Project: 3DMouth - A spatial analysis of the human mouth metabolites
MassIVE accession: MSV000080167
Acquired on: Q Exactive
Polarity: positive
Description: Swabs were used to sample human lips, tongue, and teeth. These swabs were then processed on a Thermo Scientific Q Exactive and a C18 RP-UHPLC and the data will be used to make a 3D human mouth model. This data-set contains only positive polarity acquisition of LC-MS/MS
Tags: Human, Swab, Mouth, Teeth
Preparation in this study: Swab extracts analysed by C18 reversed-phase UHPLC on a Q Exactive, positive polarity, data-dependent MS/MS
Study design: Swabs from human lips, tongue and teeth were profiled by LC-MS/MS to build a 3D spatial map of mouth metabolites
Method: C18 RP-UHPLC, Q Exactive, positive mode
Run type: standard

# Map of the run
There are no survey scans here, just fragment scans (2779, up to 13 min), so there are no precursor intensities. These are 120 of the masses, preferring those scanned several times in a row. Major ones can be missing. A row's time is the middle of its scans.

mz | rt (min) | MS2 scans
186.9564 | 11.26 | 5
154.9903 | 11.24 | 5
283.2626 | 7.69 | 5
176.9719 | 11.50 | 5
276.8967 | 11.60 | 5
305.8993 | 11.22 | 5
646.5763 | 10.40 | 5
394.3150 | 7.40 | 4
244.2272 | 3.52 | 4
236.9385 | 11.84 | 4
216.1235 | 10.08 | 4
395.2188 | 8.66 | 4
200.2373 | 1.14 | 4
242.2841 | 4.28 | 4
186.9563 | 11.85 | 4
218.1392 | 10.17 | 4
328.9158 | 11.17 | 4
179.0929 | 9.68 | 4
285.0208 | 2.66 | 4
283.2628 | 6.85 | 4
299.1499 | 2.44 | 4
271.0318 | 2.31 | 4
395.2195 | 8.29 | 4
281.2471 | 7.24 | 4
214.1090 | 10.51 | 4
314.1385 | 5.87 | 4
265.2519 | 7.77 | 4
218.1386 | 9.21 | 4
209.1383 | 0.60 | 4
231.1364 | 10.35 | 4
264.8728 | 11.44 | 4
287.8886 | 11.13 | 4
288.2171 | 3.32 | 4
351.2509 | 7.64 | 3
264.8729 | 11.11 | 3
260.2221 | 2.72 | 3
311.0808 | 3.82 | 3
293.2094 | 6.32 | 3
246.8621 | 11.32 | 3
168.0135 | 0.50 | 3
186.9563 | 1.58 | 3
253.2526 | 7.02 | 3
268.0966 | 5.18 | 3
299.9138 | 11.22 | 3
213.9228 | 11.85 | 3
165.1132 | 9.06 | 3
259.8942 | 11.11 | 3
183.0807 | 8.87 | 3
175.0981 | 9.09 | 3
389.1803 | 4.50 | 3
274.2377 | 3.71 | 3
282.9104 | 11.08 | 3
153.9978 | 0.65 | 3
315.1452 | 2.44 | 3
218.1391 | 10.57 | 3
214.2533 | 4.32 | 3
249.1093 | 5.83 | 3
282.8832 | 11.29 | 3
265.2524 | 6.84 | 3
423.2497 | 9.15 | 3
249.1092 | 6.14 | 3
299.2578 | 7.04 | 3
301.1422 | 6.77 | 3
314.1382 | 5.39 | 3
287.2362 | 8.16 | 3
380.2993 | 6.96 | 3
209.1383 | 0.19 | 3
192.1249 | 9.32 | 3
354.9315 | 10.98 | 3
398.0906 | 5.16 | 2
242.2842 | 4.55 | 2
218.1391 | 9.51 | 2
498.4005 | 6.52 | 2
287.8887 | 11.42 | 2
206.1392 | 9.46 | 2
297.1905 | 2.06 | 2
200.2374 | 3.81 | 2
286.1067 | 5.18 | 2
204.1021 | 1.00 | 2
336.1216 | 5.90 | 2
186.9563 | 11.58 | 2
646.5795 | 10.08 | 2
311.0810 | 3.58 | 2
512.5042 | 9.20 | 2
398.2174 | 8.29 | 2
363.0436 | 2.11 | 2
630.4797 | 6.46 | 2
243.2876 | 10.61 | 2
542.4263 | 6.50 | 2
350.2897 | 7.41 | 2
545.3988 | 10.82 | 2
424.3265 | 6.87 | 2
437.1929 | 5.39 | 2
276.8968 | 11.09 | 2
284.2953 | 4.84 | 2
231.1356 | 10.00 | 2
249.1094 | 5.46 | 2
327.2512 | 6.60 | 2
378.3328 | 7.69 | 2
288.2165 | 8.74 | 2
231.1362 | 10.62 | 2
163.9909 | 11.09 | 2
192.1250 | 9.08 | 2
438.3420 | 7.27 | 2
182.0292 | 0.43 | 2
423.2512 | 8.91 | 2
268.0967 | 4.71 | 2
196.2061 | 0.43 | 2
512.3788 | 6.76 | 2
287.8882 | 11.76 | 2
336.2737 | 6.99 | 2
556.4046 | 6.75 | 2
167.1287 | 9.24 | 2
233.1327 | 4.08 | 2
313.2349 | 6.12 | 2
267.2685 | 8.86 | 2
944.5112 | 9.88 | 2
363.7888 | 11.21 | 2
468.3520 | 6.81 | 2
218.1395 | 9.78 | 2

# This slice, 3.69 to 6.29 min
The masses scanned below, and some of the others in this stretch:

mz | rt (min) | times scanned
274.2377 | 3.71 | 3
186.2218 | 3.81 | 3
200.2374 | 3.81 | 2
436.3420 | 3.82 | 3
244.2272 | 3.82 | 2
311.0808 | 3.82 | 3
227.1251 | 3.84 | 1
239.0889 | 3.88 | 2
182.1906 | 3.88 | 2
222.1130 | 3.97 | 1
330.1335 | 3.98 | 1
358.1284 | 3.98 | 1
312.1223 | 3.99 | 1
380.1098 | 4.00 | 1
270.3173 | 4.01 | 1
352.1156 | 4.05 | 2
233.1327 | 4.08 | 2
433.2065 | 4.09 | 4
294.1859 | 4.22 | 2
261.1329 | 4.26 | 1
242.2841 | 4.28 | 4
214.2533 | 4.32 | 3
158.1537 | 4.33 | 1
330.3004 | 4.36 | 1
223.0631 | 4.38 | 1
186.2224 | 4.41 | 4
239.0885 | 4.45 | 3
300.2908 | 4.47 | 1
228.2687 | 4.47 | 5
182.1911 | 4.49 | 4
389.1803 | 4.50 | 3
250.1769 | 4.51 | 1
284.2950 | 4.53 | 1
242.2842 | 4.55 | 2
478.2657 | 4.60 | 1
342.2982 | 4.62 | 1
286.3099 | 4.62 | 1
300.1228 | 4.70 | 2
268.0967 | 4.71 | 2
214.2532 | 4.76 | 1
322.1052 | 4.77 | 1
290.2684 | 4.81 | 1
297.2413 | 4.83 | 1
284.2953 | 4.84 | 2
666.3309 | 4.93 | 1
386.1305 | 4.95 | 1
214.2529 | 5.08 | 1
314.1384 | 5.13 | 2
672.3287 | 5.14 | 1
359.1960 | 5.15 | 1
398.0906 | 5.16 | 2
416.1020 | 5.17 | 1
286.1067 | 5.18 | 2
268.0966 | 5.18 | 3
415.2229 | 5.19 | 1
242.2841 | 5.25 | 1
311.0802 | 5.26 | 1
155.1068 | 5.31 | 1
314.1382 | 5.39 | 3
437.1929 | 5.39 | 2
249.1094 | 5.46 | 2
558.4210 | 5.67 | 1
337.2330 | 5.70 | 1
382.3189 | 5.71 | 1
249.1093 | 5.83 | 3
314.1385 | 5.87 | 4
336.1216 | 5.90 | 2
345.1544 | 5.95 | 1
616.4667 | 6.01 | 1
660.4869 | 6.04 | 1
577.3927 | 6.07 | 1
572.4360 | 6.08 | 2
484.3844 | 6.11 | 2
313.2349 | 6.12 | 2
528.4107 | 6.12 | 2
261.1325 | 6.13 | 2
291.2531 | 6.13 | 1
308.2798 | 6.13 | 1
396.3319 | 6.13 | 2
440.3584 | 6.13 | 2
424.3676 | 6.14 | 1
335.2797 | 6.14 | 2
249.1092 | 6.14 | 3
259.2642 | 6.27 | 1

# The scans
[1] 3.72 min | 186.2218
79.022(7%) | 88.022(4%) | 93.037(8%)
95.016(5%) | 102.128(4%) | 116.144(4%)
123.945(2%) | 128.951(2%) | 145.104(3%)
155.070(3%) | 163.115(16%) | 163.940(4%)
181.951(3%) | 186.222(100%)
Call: Best ion formula, uncertain: C12H28N+. Possibly formed in the source.

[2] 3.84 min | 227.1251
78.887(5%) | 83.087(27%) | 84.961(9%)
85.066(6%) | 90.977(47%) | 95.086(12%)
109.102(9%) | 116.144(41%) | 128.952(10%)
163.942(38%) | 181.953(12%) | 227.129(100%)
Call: Likely inorganic or metal-containing ion. A better scan would help confirm this.

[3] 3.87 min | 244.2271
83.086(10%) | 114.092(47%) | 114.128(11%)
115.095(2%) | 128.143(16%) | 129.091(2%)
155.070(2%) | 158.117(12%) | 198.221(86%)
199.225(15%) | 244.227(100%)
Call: C14H30NO2+; most likely C14H29NO2 as [M+H]+. No structure assigned. Likely class: Carboxylic acids and derivatives. A better scan would help confirm this.
Annotated peaks: 83.086: C6H11+; 114.092: C6H12NO+; 114.128: C7H16N+; 128.143: C8H18N+; 158.117: C8H16NO2+; 198.221: C13H28N+; 244.227: C14H30NO2+ precursor

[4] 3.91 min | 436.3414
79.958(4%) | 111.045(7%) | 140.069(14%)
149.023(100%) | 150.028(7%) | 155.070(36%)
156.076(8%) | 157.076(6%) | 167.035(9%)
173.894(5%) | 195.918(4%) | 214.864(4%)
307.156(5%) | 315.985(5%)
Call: C26H46NO4+; most likely C26H42O4 as [M+NH4]+. No structure assigned. Likely class: Benzene and substituted derivatives. A better scan would help confirm this.
Ranked candidates for C26H42O4 [M+NH4]+: Dinonyl phthalate, CCCCCCCCCOC(=O)c1ccccc1C(=O)OCCCCCCCCC: 7%; dinonan-2-yl benzene-1,3-dicarboxylate, CCCCCCCC(C)OC(=O)c1cccc(C(=O)OC(C)CCCCCCC)c1: 3%; not listed: 90%
Annotated peaks: 111.045: C6H7O2+; 149.023: C8H5O3+; 155.070: C8H11O3+; 167.035: C8H7O4+

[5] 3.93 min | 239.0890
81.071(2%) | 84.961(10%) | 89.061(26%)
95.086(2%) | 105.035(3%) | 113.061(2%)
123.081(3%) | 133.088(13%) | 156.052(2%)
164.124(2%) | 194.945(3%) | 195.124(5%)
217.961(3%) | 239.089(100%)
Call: Tentatively Lactone G (AA-DEG), O=C1CCCCC(=O)OCCOCCO1 (C10H16O5, [M+Na]+). Another ion of the same compound would help confirm this.
Annotated peaks: 81.071: C6H9+; 89.061: C4H9O2+; 95.086: C7H11+; 105.035: C7H5O+; 113.061: C6H9O2+; 123.081: C8H11O+; 133.088: C6H13O3+; 239.089: C10H16NaO5+ precursor

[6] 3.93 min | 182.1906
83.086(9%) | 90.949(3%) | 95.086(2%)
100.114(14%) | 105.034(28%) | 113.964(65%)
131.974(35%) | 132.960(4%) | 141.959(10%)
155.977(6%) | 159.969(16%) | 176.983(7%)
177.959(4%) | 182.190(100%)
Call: Best ion formula, uncertain: C12H24N+. Much of the strong signal is not assigned to this ion.

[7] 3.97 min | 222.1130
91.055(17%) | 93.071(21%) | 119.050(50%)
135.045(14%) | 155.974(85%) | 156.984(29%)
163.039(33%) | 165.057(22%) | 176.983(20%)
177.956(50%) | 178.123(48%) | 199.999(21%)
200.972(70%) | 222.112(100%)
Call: Ion formula C12H16NO3+; adduct and structure open.

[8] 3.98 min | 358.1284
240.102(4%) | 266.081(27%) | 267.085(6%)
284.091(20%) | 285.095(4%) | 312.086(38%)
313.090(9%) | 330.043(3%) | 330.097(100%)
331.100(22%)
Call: C19H20NO6+; most likely C19H19NO6 as [M+H]+. No structure assigned.
Ranked candidates for C19H19NO6 [M+H]+: CCOC(=O)c1cn2c(cc1=O)-c1cc3c(cc1CC2)OCC(O)CO3: 10%; not listed: 90%
Annotated peaks: 266.081: C16H12NO3+; 284.091: C16H14NO4+; 312.086: C17H14NO5+; 330.097: C17H16NO6+

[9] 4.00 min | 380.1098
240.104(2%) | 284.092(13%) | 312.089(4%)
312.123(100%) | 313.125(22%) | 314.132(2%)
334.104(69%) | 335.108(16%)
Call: Appears at about the same time as scan 8, and the two masses fit one molecule, C19H19NO6, as [M+H]+ there and [M+Na]+ here. So this ion is probably C19H19NNaO6+.
Annotated peaks: 312.089: C17H14NO5+; 334.104: C18H17NNaO4+

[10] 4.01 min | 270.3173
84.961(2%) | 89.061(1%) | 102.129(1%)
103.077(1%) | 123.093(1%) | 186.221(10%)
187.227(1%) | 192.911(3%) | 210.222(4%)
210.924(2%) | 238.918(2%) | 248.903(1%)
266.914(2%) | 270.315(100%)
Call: Ion formula C18H40N+; adduct and structure open. A better scan would help confirm this.

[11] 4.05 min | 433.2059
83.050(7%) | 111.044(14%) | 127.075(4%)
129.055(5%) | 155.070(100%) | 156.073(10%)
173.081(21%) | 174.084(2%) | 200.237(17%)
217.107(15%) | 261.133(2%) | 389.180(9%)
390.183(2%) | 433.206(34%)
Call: Tentatively 1,4,7,14,17,20-hexaoxacyclohexacosane-8,13,21,26-tetrone, O=C1CCCCC(=O)OCCOCCOC(=O)CCCCC(=O)OCCOCCO1 (C20H32O10, [M+H]+). Likely class: Carboxylic acids and derivatives.
Ranked candidates for C20H32O10 [M+H]+: 1,4,7,14,17,20-hexaoxacyclohexacosane-8,13,21,26-tetrone, O=C1CCCCC(=O)OCCOCCOC(=O)CCCCC(=O)OCCOCCO1: 67%; not listed: 33%
Annotated peaks: 83.050: C5H7O+; 111.044: C6H7O2+; 127.075: C7H11O2+; 129.055: C6H9O3+; 155.070: C8H11O3+; 173.081: C8H13O4+; 217.107: C10H17O5+; 389.180: C18H29O9+; 433.206: C20H33O10+ precursor

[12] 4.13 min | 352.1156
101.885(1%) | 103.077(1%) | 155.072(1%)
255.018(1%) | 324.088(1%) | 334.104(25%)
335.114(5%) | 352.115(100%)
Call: C18H19NNaO5+; most likely C18H19NO5 as [M+Na]+. No structure assigned.
Annotated peaks: 103.077: C5H11O2+; 155.072: C8H11O3+; 324.088: C16H15NNaO5+; 334.104: C18H17NNaO4+; 352.115: C18H19NNaO5+ precursor

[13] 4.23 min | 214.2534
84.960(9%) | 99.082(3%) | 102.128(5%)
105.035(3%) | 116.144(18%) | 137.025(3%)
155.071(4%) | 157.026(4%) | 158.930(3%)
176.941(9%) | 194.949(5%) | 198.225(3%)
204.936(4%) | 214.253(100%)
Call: Best ion formula, uncertain: C14H32N+. A better scan would help confirm this.

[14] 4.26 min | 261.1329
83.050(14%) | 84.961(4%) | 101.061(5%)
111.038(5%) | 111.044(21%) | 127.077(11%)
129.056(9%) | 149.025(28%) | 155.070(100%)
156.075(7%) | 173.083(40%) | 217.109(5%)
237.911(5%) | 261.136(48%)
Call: Reads as magnesium adduct ion (MgC12H19N3O2+).

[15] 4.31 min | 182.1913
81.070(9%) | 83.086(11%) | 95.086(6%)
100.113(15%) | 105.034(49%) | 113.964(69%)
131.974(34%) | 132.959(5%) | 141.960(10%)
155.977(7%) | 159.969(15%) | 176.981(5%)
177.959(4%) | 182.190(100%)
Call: Best ion formula, uncertain: C12H24N+. Much of the strong signal is not assigned to this ion.

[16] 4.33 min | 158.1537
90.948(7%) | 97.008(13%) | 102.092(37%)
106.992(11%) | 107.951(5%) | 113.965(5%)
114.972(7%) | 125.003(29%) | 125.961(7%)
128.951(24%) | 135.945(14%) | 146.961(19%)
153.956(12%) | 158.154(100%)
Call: Best ion formula, uncertain: C9H20NO+.

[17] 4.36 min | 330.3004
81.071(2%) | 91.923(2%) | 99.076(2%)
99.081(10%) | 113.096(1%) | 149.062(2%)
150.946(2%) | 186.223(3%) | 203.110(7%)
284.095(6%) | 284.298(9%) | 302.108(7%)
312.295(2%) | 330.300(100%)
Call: Ion formula C19H40NO3+; adduct and structure open. A better scan would help confirm this.

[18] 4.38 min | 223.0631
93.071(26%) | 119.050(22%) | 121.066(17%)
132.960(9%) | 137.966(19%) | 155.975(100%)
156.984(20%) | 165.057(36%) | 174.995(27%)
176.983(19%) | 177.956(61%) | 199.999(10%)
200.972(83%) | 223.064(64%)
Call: Small ions: 93.071 C7H9+.

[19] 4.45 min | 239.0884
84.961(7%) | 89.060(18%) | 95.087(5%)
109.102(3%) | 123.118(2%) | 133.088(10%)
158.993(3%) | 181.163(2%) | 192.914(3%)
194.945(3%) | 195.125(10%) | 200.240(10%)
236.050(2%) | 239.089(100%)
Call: Best ion formula, uncertain: C10H16NaO5+. A better scan would help confirm this.

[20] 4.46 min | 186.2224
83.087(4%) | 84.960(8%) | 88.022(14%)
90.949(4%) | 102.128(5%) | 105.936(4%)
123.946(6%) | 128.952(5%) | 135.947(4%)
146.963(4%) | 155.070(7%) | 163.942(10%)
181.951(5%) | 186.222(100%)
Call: Best ion formula, uncertain: C12H28N+. Possibly formed in the source.

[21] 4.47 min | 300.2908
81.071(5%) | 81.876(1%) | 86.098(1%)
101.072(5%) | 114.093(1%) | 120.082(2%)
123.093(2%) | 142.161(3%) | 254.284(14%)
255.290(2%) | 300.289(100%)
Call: [M+H]+ of C18H37NO2; a weak lead is 2-(dodecylamino)-4-methylpentanoic acid, CCCCCCCCCCCCNC(CC(C)C)C(=O)O or something close to it. Likely class: Carboxylic acids and derivatives.
Annotated peaks: 81.071: C6H9+; 86.098: C5H12N+; 114.093: C6H12NO+; 142.161: C9H20N+; 254.284: C17H36N+; 300.289: C18H38NO2+ precursor

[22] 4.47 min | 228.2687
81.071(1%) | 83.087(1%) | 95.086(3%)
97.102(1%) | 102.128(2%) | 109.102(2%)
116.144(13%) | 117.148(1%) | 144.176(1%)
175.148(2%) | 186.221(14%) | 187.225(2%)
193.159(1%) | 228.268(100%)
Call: Ion formula C15H34N+; adduct and structure open. Likely class: Organonitrogen compounds. A better scan would help confirm this.
Annotated peaks: 83.087: C6H11+; 97.102: C7H13+; 102.128: C6H16N+; 116.144: C7H18N+; 144.176: C9H22N+; 186.221: C12H28N+; 228.268: C15H34N+ precursor

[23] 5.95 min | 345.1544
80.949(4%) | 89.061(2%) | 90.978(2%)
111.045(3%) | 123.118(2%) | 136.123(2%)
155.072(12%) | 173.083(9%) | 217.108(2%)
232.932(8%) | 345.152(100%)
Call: Possibly a dimer of the ion at 173.083. Small ions: 123.118 C9H15+, 89.061 C4H9O2+.

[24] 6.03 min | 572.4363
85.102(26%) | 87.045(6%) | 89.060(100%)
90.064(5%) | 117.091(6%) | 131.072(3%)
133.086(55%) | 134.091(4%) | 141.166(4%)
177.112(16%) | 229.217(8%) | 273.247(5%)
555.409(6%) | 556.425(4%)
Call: [M+NH4]+ of C28H58O10; a weak lead is CCCCCCCCCCOCCOCCOCCOCCOCCOCCOCCOCCOCCO or something close to it. Likely class: Organooxygen compounds.
Annotated peaks: 85.102: C6H13+; 87.045: C4H7O2+; 89.060: C4H9O2+; 117.091: C6H13O2+; 133.086: C6H13O3+; 177.112: C8H17O4+; 229.217: C14H29O2+; 555.409: C28H59O10+

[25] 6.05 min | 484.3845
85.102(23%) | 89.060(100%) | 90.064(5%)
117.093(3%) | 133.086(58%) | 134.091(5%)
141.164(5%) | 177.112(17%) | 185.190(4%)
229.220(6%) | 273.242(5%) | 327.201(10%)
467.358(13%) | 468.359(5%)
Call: [M+NH4]+ of C24H50O8; a weak lead is CCCCCCCCCCOCCOCCOCCOCCOCCOCCOCCO or something close to it. Likely class: Organooxygen compounds.
Annotated peaks: 85.102: C6H13+; 89.060: C4H9O2+; 133.086: C6H13O3+; 141.164: C10H21+; 177.112: C8H17O4+; 185.190: C12H25O+; 327.201: C14H31O8+; 467.358: C24H51O8+

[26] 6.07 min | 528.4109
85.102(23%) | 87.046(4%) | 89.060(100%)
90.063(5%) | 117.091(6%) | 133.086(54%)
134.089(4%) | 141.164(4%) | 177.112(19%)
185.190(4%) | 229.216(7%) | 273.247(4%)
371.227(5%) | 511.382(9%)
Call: [M+NH4]+ of C26H54O9; a weak lead is CCCCCCCCCCOCCOCCOCCOCCOCCOCCOCCOCCO or something close to it. Likely class: Organooxygen compounds.
Annotated peaks: 85.102: C6H13+; 87.046: C4H7O2+; 89.060: C4H9O2+; 117.091: C6H13O2+; 133.086: C6H13O3+; 177.112: C8H17O4+; 229.216: C14H29O2+; 371.227: C16H35O9+; 511.382: C26H55O9+

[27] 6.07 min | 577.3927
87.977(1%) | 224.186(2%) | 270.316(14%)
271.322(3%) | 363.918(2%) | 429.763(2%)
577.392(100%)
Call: Appears at about the same time as scan 24, and the two masses fit one molecule, C28H58O10, as [M+NH4]+ there and [M+Na]+ here. That would make the ion C28H58NaO10+.

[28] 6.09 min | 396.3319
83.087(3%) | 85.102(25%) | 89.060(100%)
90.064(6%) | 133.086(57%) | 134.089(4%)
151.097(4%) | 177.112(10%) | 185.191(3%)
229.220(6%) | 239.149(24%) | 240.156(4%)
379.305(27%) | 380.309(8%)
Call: [M+NH4]+ of C20H42O6; a weak lead is 2-[2-[2-[2-(2-decoxyethoxy)ethoxy]ethoxy]ethoxy]ethanol, CCCCCCCCCCOCCOCCOCCOCCOCCO or something close to it. Likely class: Organooxygen compounds.
Annotated peaks: 85.102: C6H13+; 89.060: C4H9O2+; 133.086: C6H13O3+; 177.112: C8H17O4+; 239.149: C10H23O6+; 379.305: C20H43O6+

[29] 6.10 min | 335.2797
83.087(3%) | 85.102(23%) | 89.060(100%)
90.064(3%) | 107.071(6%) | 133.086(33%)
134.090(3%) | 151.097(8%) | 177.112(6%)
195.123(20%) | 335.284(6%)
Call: [M+H]+ of C18H38O5; a weak lead is 2-[2-[2-(2-decoxyethoxy)ethoxy]ethoxy]ethanol, CCCCCCCCCCOCCOCCOCCOCCO or something close to it. Likely class: Organooxygen compounds.
Annotated peaks: 85.102: C6H13+; 107.071: C4H11O3+; 151.097: C6H15O4+; 195.123: C8H19O5+; 335.284: C18H39O5+ precursor

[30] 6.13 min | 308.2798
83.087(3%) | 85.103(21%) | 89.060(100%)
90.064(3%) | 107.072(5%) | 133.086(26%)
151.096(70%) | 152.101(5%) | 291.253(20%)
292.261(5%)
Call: [M+NH4]+ of C16H34O4; a weak lead is 2-[2-(2-decoxyethoxy)ethoxy]ethanol, CCCCCCCCCCOCCOCCOCCO or something close to it. Likely class: Organooxygen compounds.
Annotated peaks: 85.103: C6H13+; 107.072: C4H11O3+; 151.096: C6H15O4+; 291.253: C16H35O4+

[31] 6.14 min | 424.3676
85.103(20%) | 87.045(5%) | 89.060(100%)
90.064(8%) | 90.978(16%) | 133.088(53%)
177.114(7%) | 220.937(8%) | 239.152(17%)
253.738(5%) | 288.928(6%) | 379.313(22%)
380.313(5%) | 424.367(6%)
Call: [M+NH4]+ of C22H46O6; a weak lead is Laureth-5, CCCCCCCCCCCCOCCOCCOCCOCCOCCO or something close to it. Likely class: Organooxygen compounds.
Annotated peaks: 85.103: C6H13+; 87.045: C4H7O2+; 239.152: C10H23O6+; 424.367: C22H50NO6+ precursor

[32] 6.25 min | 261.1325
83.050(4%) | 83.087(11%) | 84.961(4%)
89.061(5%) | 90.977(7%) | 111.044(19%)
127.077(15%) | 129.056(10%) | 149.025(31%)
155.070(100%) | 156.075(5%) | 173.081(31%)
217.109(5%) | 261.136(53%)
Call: Reads as magnesium adduct ion (MgC12H19N3O2+).

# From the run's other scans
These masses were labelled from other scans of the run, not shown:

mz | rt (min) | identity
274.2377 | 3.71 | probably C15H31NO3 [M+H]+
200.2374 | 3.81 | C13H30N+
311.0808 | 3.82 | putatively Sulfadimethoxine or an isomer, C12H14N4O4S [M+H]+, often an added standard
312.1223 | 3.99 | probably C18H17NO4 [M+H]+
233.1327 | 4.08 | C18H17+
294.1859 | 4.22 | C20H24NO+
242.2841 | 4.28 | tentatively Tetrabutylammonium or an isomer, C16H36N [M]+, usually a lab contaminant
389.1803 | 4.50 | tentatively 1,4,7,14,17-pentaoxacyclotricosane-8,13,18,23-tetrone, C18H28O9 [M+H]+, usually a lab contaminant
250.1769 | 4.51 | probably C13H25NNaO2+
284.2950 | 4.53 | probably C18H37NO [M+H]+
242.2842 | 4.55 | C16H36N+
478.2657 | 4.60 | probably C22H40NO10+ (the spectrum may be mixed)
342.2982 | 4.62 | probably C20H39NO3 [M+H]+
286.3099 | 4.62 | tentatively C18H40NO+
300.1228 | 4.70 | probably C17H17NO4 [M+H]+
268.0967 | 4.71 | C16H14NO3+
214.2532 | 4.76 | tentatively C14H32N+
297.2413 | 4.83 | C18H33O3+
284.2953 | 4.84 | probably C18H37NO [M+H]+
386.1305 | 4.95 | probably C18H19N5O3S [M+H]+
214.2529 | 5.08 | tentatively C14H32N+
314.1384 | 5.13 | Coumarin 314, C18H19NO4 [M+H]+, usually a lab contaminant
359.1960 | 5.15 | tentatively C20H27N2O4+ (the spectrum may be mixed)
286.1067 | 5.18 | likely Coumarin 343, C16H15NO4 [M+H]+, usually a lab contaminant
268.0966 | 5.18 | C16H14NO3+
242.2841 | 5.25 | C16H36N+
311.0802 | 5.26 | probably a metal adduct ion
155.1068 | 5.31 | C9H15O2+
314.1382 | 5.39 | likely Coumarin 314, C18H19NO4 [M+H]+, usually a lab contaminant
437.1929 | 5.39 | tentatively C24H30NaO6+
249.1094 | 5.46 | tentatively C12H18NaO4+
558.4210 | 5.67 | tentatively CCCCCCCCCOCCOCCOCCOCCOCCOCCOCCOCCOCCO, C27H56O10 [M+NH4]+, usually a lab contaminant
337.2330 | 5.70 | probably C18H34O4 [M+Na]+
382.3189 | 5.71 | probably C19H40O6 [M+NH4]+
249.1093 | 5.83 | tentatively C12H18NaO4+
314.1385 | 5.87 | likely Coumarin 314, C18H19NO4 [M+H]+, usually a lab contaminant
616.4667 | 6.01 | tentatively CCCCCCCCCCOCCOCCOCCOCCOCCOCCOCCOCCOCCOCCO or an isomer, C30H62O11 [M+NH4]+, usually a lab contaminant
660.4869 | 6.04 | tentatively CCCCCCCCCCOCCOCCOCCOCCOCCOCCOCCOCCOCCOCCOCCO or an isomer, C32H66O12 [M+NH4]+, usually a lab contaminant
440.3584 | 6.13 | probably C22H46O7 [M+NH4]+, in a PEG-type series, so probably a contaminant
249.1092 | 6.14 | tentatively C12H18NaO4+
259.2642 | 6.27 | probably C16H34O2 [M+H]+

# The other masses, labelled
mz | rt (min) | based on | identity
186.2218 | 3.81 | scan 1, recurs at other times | tentatively C12H28N+ (perhaps background, or a peak's tail)
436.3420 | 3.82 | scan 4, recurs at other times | probably C26H42O4 [M+NH4]+ (perhaps background, or a peak's tail)
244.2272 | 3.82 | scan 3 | probably C14H29NO2 [M+H]+
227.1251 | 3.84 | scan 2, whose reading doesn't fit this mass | unknown
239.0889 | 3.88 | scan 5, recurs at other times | tentatively Lactone G (AA-DEG), C10H16O5 [M+Na]+, usually a lab contaminant (perhaps background, or a peak's tail)
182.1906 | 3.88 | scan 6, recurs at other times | tentatively C12H24N+ (the spectrum may be mixed) (perhaps background, or a peak's tail)
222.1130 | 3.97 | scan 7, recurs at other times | probably C12H16NO3+ (perhaps background, or a peak's tail)
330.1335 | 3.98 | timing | probably [M+H]+ of the molecule that gives 352.1156 (C18H19NO5)
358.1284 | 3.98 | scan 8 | probably C19H19NO6 [M+H]+
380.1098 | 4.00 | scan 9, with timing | probably [M+Na]+ of the molecule that gives 358.1284 (C19H19NO6)
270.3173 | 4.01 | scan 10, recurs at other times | probably C18H40N+ (perhaps background, or a peak's tail)
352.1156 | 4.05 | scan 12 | probably C18H19NO5 [M+Na]+
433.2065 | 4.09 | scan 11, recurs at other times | tentatively 1,4,7,14,17,20-hexaoxacyclohexacosane-8,13,21,26-tetrone, C20H32O10 [M+H]+, usually a lab contaminant (perhaps background, or a peak's tail)
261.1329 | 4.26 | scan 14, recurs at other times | probably a magnesium adduct ion (perhaps background, or a peak's tail)
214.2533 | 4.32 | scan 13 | tentatively C14H32N+
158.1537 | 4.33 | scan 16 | tentatively C9H20NO+
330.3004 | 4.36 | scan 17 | probably C19H40NO3+
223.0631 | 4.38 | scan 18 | unknown
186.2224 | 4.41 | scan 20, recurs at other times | tentatively C12H28N+ (perhaps background, or a peak's tail)
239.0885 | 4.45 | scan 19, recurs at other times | tentatively C10H16NaO5+ (perhaps background, or a peak's tail)
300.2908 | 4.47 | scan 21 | tentatively 2-(dodecylamino)-4-methylpentanoic acid or an isomer, C18H37NO2 [M+H]+
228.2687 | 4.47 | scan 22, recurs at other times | probably C15H34N+ (perhaps background, or a peak's tail)
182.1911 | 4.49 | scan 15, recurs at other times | tentatively C12H24N+ (the spectrum may be mixed) (perhaps background, or a peak's tail)
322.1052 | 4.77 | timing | probably [M+Na]+ of the molecule that gives 300.1228 (C17H17NO4)
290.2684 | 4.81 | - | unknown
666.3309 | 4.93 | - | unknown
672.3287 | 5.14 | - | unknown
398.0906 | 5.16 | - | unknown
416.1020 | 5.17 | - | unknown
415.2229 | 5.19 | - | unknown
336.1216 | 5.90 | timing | probably [M+Na]+ of the molecule that gives 314.1385 (likely Coumarin 314), usually a lab contaminant
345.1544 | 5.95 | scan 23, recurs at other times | unknown (perhaps background, or a peak's tail)
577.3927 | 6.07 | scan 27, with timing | probably [M+Na]+ of the molecule that gives 572.4360 (tentatively CCCCCCCCCCOCCOCCOCCOCCOCCOCCOCCOCCOCCO or an isomer), usually a lab contaminant
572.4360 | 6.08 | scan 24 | tentatively CCCCCCCCCCOCCOCCOCCOCCOCCOCCOCCOCCOCCO or an isomer, C28H58O10 [M+NH4]+, usually a lab contaminant
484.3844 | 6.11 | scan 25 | tentatively CCCCCCCCCCOCCOCCOCCOCCOCCOCCOCCO or an isomer, C24H50O8 [M+NH4]+, usually a lab contaminant
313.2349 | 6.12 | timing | probably [M+Na]+ of the molecule that gives 308.2798 (tentatively 2-[2-(2-decoxyethoxy)ethoxy]ethanol or an isomer), usually a lab contaminant
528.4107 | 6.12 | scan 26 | tentatively CCCCCCCCCCOCCOCCOCCOCCOCCOCCOCCOCCO or an isomer, C26H54O9 [M+NH4]+, usually a lab contaminant
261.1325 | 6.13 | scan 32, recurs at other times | probably a magnesium adduct ion (perhaps background, or a peak's tail)
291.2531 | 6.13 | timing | probably [M+H]+ of the molecule that gives 308.2798 (tentatively 2-[2-(2-decoxyethoxy)ethoxy]ethanol or an isomer), usually a lab contaminant
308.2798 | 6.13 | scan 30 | tentatively 2-[2-(2-decoxyethoxy)ethoxy]ethanol or an isomer, C16H34O4 [M+NH4]+, usually a lab contaminant
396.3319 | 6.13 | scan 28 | tentatively 2-[2-[2-[2-(2-decoxyethoxy)ethoxy]ethoxy]ethoxy]ethanol or an isomer, C20H42O6 [M+NH4]+, usually a lab contaminant
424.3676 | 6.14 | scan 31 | tentatively Laureth-5 or an isomer, C22H46O6 [M+NH4]+, usually a lab contaminant
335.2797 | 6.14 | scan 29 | tentatively 2-[2-[2-(2-decoxyethoxy)ethoxy]ethoxy]ethanol or an isomer, C18H38O5 [M+H]+, usually a lab contaminant

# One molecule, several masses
- At 3.98 min, 2 masses probably come from one molecule, C19H19NO6: 358.1284 [M+H]+ and 380.1098 [M+Na]+.
- At 4.05 min, 2 masses probably come from one molecule, C18H19NO5: 352.1156 [M+Na]+ and 330.1335 [M+H]+.
- At 4.70 min, 2 masses probably come from one molecule, C17H17NO4: 300.1228 [M+H]+ and 322.1052 [M+Na]+.
- At 5.87 min, 2 masses probably come from one molecule, likely Coumarin 314 (C18H19NO4), usually a lab contaminant: 314.1385 [M+H]+ and 336.1216 [M+Na]+.
- At 6.08 min, 2 masses probably come from one molecule, tentatively CCCCCCCCCCOCCOCCOCCOCCOCCOCCOCCOCCOCCO or an isomer (C28H58O10), usually a lab contaminant: 572.4360 [M+NH4]+ and 577.3927 [M+Na]+.
- At 6.13 min, 3 masses probably come from one molecule, tentatively 2-[2-(2-decoxyethoxy)ethoxy]ethanol or an isomer (C16H34O4), usually a lab contaminant: 308.2798 [M+NH4]+, 291.2531 [M+H]+ and 313.2349 [M+Na]+.